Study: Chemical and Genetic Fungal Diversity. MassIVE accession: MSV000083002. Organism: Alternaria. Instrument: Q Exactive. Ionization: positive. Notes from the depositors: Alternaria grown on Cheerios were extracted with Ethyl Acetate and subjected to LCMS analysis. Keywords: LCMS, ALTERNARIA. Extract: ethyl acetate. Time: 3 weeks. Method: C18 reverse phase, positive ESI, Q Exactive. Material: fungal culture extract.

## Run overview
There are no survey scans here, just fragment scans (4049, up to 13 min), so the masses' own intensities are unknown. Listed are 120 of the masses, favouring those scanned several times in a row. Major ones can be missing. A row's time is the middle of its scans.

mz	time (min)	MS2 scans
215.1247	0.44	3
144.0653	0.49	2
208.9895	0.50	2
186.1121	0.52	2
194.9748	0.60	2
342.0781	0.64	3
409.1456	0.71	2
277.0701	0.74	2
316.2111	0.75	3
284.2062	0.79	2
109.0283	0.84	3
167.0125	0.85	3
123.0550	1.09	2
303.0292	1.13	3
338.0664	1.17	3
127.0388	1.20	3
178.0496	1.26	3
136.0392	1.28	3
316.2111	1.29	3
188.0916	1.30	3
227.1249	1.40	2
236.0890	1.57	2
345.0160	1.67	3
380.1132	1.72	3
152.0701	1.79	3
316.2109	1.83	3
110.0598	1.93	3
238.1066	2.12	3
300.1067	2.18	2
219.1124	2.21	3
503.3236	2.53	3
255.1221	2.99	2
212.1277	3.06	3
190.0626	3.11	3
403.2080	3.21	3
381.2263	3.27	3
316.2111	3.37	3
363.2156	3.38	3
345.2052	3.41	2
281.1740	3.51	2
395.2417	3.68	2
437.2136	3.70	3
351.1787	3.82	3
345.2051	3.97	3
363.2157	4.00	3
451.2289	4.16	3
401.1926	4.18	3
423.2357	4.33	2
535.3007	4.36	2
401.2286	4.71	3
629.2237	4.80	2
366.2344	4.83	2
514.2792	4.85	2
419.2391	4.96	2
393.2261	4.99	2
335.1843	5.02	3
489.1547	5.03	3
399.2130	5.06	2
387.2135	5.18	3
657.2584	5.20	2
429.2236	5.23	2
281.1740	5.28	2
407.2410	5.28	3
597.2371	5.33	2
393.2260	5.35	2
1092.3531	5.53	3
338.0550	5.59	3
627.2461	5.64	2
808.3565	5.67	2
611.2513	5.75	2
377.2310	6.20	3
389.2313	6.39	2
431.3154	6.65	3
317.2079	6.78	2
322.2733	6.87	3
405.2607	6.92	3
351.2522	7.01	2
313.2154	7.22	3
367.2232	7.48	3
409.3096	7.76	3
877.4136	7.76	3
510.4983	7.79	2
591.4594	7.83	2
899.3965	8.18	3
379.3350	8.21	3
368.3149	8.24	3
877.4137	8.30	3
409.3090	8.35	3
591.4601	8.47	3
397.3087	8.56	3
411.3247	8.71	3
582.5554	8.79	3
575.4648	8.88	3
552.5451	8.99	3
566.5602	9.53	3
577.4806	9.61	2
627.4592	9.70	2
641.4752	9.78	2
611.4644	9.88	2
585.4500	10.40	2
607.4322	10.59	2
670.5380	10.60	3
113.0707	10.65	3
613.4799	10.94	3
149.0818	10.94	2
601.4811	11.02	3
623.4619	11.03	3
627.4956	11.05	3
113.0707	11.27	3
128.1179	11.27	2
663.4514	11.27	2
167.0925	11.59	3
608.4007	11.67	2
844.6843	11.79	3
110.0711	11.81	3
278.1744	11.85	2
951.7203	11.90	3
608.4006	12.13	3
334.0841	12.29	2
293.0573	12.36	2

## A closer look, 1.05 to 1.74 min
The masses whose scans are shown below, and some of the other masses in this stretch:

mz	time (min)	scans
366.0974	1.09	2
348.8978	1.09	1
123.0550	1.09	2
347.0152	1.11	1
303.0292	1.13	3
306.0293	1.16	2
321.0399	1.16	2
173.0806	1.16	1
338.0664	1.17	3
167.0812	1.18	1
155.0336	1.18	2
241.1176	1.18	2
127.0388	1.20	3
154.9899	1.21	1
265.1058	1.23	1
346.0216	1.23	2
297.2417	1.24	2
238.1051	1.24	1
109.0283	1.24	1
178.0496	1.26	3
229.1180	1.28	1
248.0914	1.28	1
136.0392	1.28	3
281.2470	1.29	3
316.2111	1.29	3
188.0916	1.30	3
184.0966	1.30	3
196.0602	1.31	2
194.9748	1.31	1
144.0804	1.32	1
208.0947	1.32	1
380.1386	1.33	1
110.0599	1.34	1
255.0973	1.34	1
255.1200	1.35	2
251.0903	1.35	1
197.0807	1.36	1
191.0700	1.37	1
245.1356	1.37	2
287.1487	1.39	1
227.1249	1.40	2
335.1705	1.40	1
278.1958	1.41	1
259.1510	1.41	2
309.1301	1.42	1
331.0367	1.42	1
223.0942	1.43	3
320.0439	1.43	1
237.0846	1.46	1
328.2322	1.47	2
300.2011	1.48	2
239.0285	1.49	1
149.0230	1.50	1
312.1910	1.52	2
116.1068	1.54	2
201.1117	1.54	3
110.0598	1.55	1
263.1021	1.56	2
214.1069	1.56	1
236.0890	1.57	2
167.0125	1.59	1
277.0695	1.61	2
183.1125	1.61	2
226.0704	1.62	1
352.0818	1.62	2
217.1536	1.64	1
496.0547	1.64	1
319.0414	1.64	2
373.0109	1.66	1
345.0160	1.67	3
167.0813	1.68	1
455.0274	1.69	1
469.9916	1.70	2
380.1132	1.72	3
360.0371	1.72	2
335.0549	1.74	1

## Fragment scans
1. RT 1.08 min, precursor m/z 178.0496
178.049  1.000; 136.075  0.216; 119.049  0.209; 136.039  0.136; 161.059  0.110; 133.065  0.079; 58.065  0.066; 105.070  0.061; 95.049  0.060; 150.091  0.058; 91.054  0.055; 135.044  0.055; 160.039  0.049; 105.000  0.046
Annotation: Composition C9H8NO3+; not identified further. A better scan would help confirm this.

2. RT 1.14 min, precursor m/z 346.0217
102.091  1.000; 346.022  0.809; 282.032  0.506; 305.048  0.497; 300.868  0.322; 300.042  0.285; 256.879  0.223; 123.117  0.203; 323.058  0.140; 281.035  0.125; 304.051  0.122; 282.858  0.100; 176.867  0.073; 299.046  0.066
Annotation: By mass alone: 123.117 C9H15+, 102.091 C5H12NO+. No formula scored well. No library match.

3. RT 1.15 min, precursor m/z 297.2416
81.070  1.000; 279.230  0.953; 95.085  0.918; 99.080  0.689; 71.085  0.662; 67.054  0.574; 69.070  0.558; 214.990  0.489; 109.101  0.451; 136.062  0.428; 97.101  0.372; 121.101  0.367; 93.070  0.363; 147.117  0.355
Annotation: Precursor loses H2O to 279.230. By mass alone: 109.101 C8H13+, 99.080 C6H11O+, 97.101 C7H13+, 95.085 C7H11+, 93.070 C7H9+, 81.070 C6H9+, 71.085 C5H11+, 69.070 C5H9+, 67.054 C5H7+. No formula scored well. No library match.

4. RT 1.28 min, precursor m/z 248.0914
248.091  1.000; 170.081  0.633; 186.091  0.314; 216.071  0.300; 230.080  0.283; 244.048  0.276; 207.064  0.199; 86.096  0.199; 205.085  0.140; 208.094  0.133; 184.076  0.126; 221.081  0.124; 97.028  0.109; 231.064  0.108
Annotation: Composition C13H14NO4+; not identified further. A better scan would help confirm this.
Annotated peaks:
  m/z 248.091 C13H14NO4+ (precursor)
  m/z 231.064 C13H11O4+ (loss of NH3)
  m/z 230.080 C13H12NO3+ (loss of H2O)
  m/z 221.081 C12H13O4+ (loss of HCN)
  m/z 207.064 C11H11O4+ (loss of C2H3N)
  m/z 205.085 C12H13O3+ (loss of HNCO)
  m/z 186.091 C12H12NO+ (loss of CH2O3)
  m/z 184.076 C12H10NO+ (loss of CH2O2 + H2O)
  m/z 97.028 C5H5O2+

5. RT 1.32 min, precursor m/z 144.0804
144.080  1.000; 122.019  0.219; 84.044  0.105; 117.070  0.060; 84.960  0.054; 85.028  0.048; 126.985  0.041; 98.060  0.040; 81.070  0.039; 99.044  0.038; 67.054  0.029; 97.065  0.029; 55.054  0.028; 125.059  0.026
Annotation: Ion formula probably C10H10N+. This spectrum alone may not be enough to confirm it.

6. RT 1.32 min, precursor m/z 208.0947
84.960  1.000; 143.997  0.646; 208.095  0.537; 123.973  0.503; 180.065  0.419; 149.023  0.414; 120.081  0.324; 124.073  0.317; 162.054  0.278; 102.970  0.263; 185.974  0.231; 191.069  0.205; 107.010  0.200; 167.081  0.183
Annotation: Ion formula probably C9H15NNaO3+. This spectrum alone may not be enough to confirm it. Much of the strong signal is not assigned to this ion.

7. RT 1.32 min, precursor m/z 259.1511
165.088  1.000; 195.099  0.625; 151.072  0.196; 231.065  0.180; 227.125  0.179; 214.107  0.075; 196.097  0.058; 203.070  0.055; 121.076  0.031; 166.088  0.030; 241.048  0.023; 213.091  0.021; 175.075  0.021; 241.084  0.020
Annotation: Ion formula probably C9H19N6O3+. A better scan would help confirm this.
Annotated peaks:
  m/z 227.125 C8H15N6O2+ (loss of CH4O)
  m/z 195.099 C7H11N6O+
  m/z 165.088 C6H9N6+
Candidates for C9H18N6O3 [M+H]+, with the chance of each:
  COCNc1nc(NCOC)nc(NCOC)n1: 0.21
  COCNc1nc(N)nc(N(COC)COC)n1: 0.05
  4-N,5-N,6-N-tris(methoxymethyl)triazine-4,5,6-triamine, COCNc1nnnc(NCOC)c1NCOC: 0.04
  something else: 0.70

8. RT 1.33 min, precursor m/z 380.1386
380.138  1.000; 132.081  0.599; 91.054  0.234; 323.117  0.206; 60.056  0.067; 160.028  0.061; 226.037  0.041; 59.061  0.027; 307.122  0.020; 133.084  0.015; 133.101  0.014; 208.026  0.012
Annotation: [M+H]+ of C24H17N3O2, probably Benzomalvin B, CN1C(=O)c2ccccc2-n2c(nc3ccccc3c2=O)C1=Cc1ccccc1. Likely class: Pyrimidodiazepines.
Annotated peaks:
  m/z 380.138 C24H18N3O2+ (precursor)
  m/z 323.117 C22H15N2O+ (loss of C2H3NO)
  m/z 132.081 C9H10N+
  m/z 91.054 C7H7+ benzyl/tropylium
  m/z 59.061 C2H7N2+
Candidates for C24H17N3O2 [M+H]+, with the chance of each:
  Benzomalvin B, CN1C(=O)c2ccccc2-n2c(nc3ccccc3c2=O)C1=Cc1ccccc1: 0.71
  something else: 0.29

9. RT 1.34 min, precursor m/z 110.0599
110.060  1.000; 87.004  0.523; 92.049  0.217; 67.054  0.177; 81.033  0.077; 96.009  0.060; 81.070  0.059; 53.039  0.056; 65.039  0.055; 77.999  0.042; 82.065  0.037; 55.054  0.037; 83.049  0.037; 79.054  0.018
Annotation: Likely formula C6H7NO ([M+H]+, ion C6H8NO+).

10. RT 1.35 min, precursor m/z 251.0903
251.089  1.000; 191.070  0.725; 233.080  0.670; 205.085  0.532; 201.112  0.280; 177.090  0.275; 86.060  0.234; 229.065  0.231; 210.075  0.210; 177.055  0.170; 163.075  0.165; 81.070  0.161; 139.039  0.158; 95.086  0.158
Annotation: Precursor loses H2O to 233.080, CH2O2 to 205.085, C2H4O2 to 191.070, C2H2O3 to 177.090. By mass alone: 139.039 C7H7O3+, 95.086 C7H11+, 86.060 C4H8NO+, 81.070 C6H9+. No formula scored well. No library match.

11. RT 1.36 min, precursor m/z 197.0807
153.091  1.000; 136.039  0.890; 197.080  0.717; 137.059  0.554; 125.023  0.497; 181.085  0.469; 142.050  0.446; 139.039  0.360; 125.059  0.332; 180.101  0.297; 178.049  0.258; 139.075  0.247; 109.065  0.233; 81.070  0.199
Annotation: Likely formula C10H12O4 ([M+H]+, ion C10H13O4+).
Annotated peaks:
  m/z 197.080 C10H13O4+ (precursor)
  m/z 153.091 C9H13O2+ (loss of CO2)
  m/z 139.075 C8H11O2+ (loss of C2H2O2)
  m/z 139.039 C7H7O3+ (loss of C3H6O)
  m/z 137.059 C8H9O2+ (loss of C2H4O2)
  m/z 125.059 C7H9O2+ (loss of C3H4O2)
  m/z 125.023 C6H5O3+ (loss of C4H8O)
  m/z 109.065 C7H9O+ (loss of C3H4O3)
  m/z 81.070 C6H9+

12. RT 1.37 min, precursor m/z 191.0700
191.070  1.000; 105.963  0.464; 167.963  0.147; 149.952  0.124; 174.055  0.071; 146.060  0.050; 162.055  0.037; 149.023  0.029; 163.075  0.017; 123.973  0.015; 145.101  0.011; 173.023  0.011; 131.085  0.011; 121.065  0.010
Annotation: Ion formula probably C11H11O3+. A better scan would help confirm this.

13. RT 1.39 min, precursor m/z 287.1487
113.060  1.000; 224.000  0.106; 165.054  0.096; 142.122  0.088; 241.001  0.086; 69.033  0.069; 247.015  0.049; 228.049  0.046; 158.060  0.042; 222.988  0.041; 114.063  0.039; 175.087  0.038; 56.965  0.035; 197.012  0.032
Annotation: [M+H]+ of C14H22O6; best candidate, uncertain: C=C(C)C(=O)OCCOCCOCCOC(=O)C(=C)C.
Annotated peaks:
  m/z 113.060 C6H9O2+
  m/z 69.033 C4H5O+
Candidates for C14H22O6 [M+H]+, with the chance of each:
  C=C(C)C(=O)OCCOCCOCCOC(=O)C(=C)C: 0.66
  something else: 0.34

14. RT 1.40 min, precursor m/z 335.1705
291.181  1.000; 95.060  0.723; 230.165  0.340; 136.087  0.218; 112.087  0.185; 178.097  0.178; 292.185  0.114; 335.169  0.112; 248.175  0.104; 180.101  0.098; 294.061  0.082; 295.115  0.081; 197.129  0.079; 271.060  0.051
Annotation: Precursor loses CO2 to 291.181. By mass alone: 136.087 C7H10N3+, 112.087 C5H10N3+, 95.060 C5H7N2+. Candidate ion formulas, none certain: C16H23N4O4+ 0.44. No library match.

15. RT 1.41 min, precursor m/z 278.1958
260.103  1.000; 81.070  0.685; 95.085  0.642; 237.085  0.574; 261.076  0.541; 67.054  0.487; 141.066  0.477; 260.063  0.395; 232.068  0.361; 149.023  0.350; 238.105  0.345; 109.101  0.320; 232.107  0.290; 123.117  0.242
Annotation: By mass alone: 67.054 C5H7+. No formula scored well. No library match.

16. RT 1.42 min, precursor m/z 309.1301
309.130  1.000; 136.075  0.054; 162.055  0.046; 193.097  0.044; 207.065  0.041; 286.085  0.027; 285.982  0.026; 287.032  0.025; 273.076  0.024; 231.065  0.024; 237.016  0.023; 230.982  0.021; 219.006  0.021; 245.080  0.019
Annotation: Ion formula probably C14H22NaO6+. A better scan would help confirm this.

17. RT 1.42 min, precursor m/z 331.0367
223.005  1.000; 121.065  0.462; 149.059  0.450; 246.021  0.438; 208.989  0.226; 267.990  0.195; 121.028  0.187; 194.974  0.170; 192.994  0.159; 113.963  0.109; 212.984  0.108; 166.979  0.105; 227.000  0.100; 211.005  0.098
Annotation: Likely metal adduct ion.

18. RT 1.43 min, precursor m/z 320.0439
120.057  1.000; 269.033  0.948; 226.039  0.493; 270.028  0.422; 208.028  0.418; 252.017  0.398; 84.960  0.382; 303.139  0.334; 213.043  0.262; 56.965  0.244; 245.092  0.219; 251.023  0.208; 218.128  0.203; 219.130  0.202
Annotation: Probably not a sample metabolite as such: calcium adduct ion, CaC10H17N2O5Cl+.

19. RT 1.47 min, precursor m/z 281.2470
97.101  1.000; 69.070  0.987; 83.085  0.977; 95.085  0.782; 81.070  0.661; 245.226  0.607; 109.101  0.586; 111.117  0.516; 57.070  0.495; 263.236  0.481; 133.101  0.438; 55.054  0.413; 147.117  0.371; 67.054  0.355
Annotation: Composition C18H33O2+; not identified further. Likely class: Fatty Acyls.
Annotated peaks:
  m/z 263.236 C18H31O+ (loss of H2O)
  m/z 245.226 C18H29+ (loss of 2 H2O)
  m/z 147.117 C11H15+
  m/z 133.101 C10H13+
  m/z 111.117 C8H15+
  m/z 109.101 C8H13+
  m/z 97.101 C7H13+
  m/z 95.085 C7H11+
  m/z 83.085 C6H11+
  m/z 81.070 C6H9+
  m/z 69.070 C5H9+
  m/z 67.054 C5H7+
  m/z 57.070 C4H9+
  m/z 55.054 C4H7+

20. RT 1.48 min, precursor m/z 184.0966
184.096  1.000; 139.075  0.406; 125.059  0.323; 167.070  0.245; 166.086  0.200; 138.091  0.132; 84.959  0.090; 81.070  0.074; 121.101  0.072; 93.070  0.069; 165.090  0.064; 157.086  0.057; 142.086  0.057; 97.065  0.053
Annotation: Likely formula C9H13NO3 ([M+H]+, ion C9H14NO3+).
Annotated peaks:
  m/z 184.096 C9H14NO3+ (precursor)
  m/z 167.070 C9H11O3+ (loss of NH3)
  m/z 166.086 C9H12NO2+ (loss of H2O)
  m/z 157.086 C8H13O3+ (loss of HCN)
  m/z 142.086 C7H12NO2+ (loss of C2H2O)
  m/z 139.075 C8H11O2+ (loss of CH3NO)
  m/z 138.091 C8H12NO+ (loss of CH2O2)
  m/z 125.059 C7H9O2+ (loss of C2H5NO)
  m/z 97.065 C6H9O+ (loss of C3H5NO2)
  m/z 93.070 C7H9+ (loss of C2H5NO3)
  m/z 81.070 C6H9+
Candidates for C9H13NO3 [M+H]+, with the chance of each:
  3-Aipta, CC(=O)C1=C(O)C(C(C)C)NC1=O: 0.20
  something else: 0.80

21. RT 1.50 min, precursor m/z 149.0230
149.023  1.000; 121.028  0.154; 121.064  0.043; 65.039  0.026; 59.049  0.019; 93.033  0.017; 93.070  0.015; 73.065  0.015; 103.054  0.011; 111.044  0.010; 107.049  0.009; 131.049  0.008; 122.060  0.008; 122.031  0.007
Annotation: Composition C8H5O3+; not identified further. A better scan would help confirm this.
Annotated peaks:
  m/z 149.023 C8H5O3+ (precursor)
  m/z 121.028 C7H5O2+ (loss of CO)
  m/z 93.033 C6H5O+ (loss of C2O2)
  m/z 65.039 C5H5+ (loss of C3O3)

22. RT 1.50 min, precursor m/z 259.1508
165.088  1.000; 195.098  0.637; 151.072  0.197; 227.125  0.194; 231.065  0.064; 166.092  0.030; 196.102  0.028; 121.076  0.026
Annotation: Likely formula C9H18N6O3 ([M+H]+, ion C9H19N6O3+). Likely class: Triazines.
Annotated peaks:
  m/z 227.125 C8H15N6O2+ (loss of CH4O)
  m/z 195.098 C7H11N6O+
  m/z 165.088 C6H9N6+
Candidates for C9H18N6O3 [M+H]+, with the chance of each:
  COCNc1nc(NCOC)nc(NCOC)n1: 0.45
  COCNc1nc(N)nc(N(COC)COC)n1: 0.24
  something else: 0.31

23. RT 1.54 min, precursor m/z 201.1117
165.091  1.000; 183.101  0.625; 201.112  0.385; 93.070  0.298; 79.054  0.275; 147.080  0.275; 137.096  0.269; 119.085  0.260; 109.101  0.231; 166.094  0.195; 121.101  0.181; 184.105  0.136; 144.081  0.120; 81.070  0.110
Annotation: Composition C10H17O4+; not identified further.
Annotated peaks:
  m/z 201.112 C10H17O4+ (precursor)
  m/z 183.101 C10H15O3+ (loss of H2O)
  m/z 165.091 C10H13O2+ (loss of 2 H2O)
  m/z 147.080 C10H11O+ (loss of 3 H2O)
  m/z 137.096 C9H13O+ (loss of CH2O2 + H2O)
  m/z 119.085 C9H11+
  m/z 109.101 C8H13+ (loss of C2H4O4)
  m/z 93.070 C7H9+
  m/z 81.070 C6H9+
  m/z 79.054 C6H7+

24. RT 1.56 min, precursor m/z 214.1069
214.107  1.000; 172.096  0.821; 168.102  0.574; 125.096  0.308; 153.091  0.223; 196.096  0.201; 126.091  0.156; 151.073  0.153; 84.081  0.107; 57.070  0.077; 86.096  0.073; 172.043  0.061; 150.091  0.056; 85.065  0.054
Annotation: Composition C10H16NO4+; not identified further.
Annotated peaks:
  m/z 214.107 C10H16NO4+ (precursor)
  m/z 196.096 C10H14NO3+ (loss of H2O)
  m/z 172.096 C8H14NO3+ (loss of C2H2O)
  m/z 168.102 C9H14NO2+ (loss of CH2O2)
  m/z 153.091 C9H13O2+ (loss of CH3NO2)
  m/z 150.091 C9H12NO+ (loss of CH2O2 + H2O)
  m/z 126.091 C7H12NO+ (loss of C3H4O3)
  m/z 125.096 C8H13O+ (loss of C2H3NO3)
  m/z 86.096 C5H12N+
  m/z 85.065 C5H9O+
  m/z 84.081 C5H10N+
  m/z 57.070 C4H9+

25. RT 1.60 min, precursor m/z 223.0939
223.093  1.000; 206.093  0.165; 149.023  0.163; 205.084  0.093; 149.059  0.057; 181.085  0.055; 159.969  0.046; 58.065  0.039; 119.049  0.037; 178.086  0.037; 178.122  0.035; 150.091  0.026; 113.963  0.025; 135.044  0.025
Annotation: Ion formula probably C10H16NaO4+. This ion alone may not settle the call.

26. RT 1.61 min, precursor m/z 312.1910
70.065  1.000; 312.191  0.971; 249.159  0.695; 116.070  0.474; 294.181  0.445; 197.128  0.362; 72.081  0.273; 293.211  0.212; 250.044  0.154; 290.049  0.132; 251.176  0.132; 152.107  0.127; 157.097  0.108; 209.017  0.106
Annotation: Ion formula probably C15H26N3O4+.
Annotated peaks:
  m/z 312.191 C15H26N3O4+ (precursor)
  m/z 294.181 C15H24N3O3+ (loss of H2O)
  m/z 251.176 C14H23N2O2+ (loss of CH3NO2)
  m/z 249.159 C14H21N2O2+ (loss of CH5NO2)
  m/z 197.128 C10H17N2O2+
  m/z 157.097 C7H13N2O2+
  m/z 152.107 C9H14NO+
  m/z 116.070 C5H10NO2+
  m/z 72.081 C4H10N+
  m/z 70.065 C4H8N+

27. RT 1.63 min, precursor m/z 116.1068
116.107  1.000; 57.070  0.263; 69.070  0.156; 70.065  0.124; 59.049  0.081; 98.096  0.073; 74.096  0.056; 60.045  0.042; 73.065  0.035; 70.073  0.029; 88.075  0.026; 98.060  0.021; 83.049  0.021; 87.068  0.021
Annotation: Composition C6H14NO+; not identified further.
Annotated peaks:
  m/z 116.107 C6H14NO+ (precursor)
  m/z 98.096 C6H12N+ (loss of H2O)
  m/z 88.075 C4H10NO+ (loss of C2H4)
  m/z 74.096 C4H12N+ (loss of C2H2O)
  m/z 73.065 C4H9O+ (loss of C2H5N)
  m/z 70.065 C4H8N+ (loss of C2H6O)
  m/z 69.070 C5H9+ (loss of CH5NO)
  m/z 60.045 C2H6NO+ (loss of C4H8)
  m/z 59.049 C3H7O+ (loss of C3H7N)
  m/z 57.070 C4H9+ (loss of C2H5NO)

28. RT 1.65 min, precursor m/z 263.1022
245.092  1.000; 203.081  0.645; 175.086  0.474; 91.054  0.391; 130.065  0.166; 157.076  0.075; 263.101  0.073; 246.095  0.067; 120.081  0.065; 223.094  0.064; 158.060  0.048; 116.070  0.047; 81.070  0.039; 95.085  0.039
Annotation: Likely formula C13H14N2O4 ([M+H]+, ion C13H15N2O4+). Likely class: Carboxylic acids and derivatives.
Annotated peaks:
  m/z 263.101 C13H15N2O4+ (precursor)
  m/z 245.092 C13H13N2O3+ (loss of H2O)
  m/z 203.081 C11H11N2O2+ (loss of C2H4O2)
  m/z 175.086 C10H11N2O+ (loss of C3H4O3)
  m/z 158.060 C10H8NO+
  m/z 157.076 C10H9N2+
  m/z 130.065 C9H8N+
  m/z 120.081 C8H10N+
  m/z 116.070 C5H10NO2+
  m/z 91.054 C7H7+
Candidates for C13H14N2O4 [M+H]+, with the chance of each:
  O=C(O)CC1NC(=O)C(Cc2ccccc2)NC1=O: 0.46
  something else: 0.54

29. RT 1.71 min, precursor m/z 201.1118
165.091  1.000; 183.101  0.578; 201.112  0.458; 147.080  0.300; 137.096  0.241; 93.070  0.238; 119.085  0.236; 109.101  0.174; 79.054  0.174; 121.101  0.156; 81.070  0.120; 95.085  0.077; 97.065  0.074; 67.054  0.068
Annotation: Composition C10H17O4+; not identified further.
Annotated peaks:
  m/z 201.112 C10H17O4+ (precursor)
  m/z 183.101 C10H15O3+ (loss of H2O)
  m/z 165.091 C10H13O2+ (loss of 2 H2O)
  m/z 147.080 C10H11O+ (loss of 3 H2O)
  m/z 137.096 C9H13O+ (loss of CH2O2 + H2O)
  m/z 119.085 C9H11+
  m/z 109.101 C8H13+ (loss of C2H4O4)
  m/z 97.065 C6H9O+
  m/z 95.085 C7H11+
  m/z 93.070 C7H9+
  m/z 81.070 C6H9+
  m/z 79.054 C6H7+
  m/z 67.054 C5H7+

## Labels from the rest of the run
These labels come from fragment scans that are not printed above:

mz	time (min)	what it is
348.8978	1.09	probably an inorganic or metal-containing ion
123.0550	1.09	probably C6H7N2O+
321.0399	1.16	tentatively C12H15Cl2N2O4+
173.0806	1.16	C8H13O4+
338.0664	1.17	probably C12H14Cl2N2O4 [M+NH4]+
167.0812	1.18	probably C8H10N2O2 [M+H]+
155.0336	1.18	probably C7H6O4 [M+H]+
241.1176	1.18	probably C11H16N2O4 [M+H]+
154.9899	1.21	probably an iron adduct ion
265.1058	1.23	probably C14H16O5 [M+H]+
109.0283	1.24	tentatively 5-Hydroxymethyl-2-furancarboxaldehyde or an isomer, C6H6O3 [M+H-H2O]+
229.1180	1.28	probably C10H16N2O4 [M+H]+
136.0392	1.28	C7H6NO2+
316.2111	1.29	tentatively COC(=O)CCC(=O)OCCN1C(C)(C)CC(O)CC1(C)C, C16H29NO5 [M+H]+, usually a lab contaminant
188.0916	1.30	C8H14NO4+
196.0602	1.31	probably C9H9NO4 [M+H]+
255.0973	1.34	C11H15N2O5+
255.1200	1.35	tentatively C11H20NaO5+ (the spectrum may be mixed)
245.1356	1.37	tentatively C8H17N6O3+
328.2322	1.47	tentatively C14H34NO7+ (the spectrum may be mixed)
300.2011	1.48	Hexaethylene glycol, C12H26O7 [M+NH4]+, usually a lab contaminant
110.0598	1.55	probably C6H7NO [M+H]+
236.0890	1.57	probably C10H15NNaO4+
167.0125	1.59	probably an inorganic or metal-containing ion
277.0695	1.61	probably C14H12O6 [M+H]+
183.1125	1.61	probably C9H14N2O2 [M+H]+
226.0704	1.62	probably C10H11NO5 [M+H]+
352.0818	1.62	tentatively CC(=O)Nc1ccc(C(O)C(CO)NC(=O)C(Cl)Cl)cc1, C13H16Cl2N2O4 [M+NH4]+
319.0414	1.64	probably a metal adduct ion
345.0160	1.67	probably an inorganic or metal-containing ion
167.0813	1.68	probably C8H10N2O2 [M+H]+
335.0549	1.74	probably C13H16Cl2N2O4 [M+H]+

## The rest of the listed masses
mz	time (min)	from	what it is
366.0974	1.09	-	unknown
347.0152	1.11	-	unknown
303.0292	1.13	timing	probably [M+H-H2O]+ of the molecule that gives 338.0664 (C12H14Cl2N2O4)
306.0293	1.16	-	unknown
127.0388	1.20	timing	probably [M+H]+ of the molecule that gives 109.0283 (tentatively 5-Hydroxymethyl-2-furancarboxaldehyde or an isomer)
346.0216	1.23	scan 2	unknown
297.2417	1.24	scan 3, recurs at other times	unknown (perhaps background, or a peak's tail)
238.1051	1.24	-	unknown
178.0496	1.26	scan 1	probably C9H8NO3+
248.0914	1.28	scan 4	probably C13H14NO4+
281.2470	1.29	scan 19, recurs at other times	C18H33O2+ (perhaps background, or a peak's tail)
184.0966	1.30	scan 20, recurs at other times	probably C9H13NO3 [M+H]+ (perhaps background, or a peak's tail)
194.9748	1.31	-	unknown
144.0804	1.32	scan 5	tentatively C10H10N+
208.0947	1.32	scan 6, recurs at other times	tentatively C9H15NNaO3+ (the spectrum may be mixed) (perhaps background, or a peak's tail)
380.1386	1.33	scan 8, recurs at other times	likely Benzomalvin B, C24H17N3O2 [M+H]+ (perhaps background, or a peak's tail)
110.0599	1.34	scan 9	probably C6H7NO [M+H]+
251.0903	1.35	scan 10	unknown
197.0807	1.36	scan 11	probably C10H12O4 [M+H]+
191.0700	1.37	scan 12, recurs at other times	tentatively C11H11O3+ (perhaps background, or a peak's tail)
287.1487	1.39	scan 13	tentatively C=C(C)C(=O)OCCOCCOCCOC(=O)C(=C)C, C14H22O6 [M+H]+, usually a lab contaminant
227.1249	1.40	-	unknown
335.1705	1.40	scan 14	unknown
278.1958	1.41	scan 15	unknown
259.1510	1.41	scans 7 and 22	probably C9H18N6O3 [M+H]+
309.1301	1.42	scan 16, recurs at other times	tentatively C14H22NaO6+ (perhaps background, or a peak's tail)
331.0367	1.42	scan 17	probably a metal adduct ion
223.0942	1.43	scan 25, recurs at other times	tentatively C10H16NaO4+ (perhaps background, or a peak's tail)
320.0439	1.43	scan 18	probably a calcium adduct ion
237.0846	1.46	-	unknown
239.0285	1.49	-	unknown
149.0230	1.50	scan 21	probably C8H5O3+
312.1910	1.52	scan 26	tentatively C15H26N3O4+
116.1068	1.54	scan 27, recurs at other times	C6H14NO+ (perhaps background, or a peak's tail)
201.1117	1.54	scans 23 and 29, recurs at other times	C10H17O4+ (perhaps background, or a peak's tail)
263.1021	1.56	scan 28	probably C13H14N2O4 [M+H]+
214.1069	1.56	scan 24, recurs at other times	C10H16NO4+ (perhaps background, or a peak's tail)
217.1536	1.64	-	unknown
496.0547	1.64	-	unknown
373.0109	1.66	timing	probably [M+K]+ of the molecule that gives 352.0818 (tentatively CC(=O)Nc1ccc(C(O)C(CO)NC(=O)C(Cl)Cl)cc1)
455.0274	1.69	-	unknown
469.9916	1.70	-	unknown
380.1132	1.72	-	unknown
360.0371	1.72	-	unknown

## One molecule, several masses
- At 1.17 min, 2 masses probably come from one molecule, C12H14Cl2N2O4: 338.0664 [M+NH4]+ and 303.0292 [M+H-H2O]+.
- At 1.24 min, 2 masses probably come from one molecule, tentatively 5-Hydroxymethyl-2-furancarboxaldehyde or an isomer (C6H6O3): 109.0283 [M+H-H2O]+ and 127.0388 [M+H]+.
- At 1.62 min, 2 masses probably come from one molecule, tentatively CC(=O)Nc1ccc(C(O)C(CO)NC(=O)C(Cl)Cl)cc1 (C13H16Cl2N2O4): 352.0818 [M+NH4]+ and 373.0109 [M+K]+.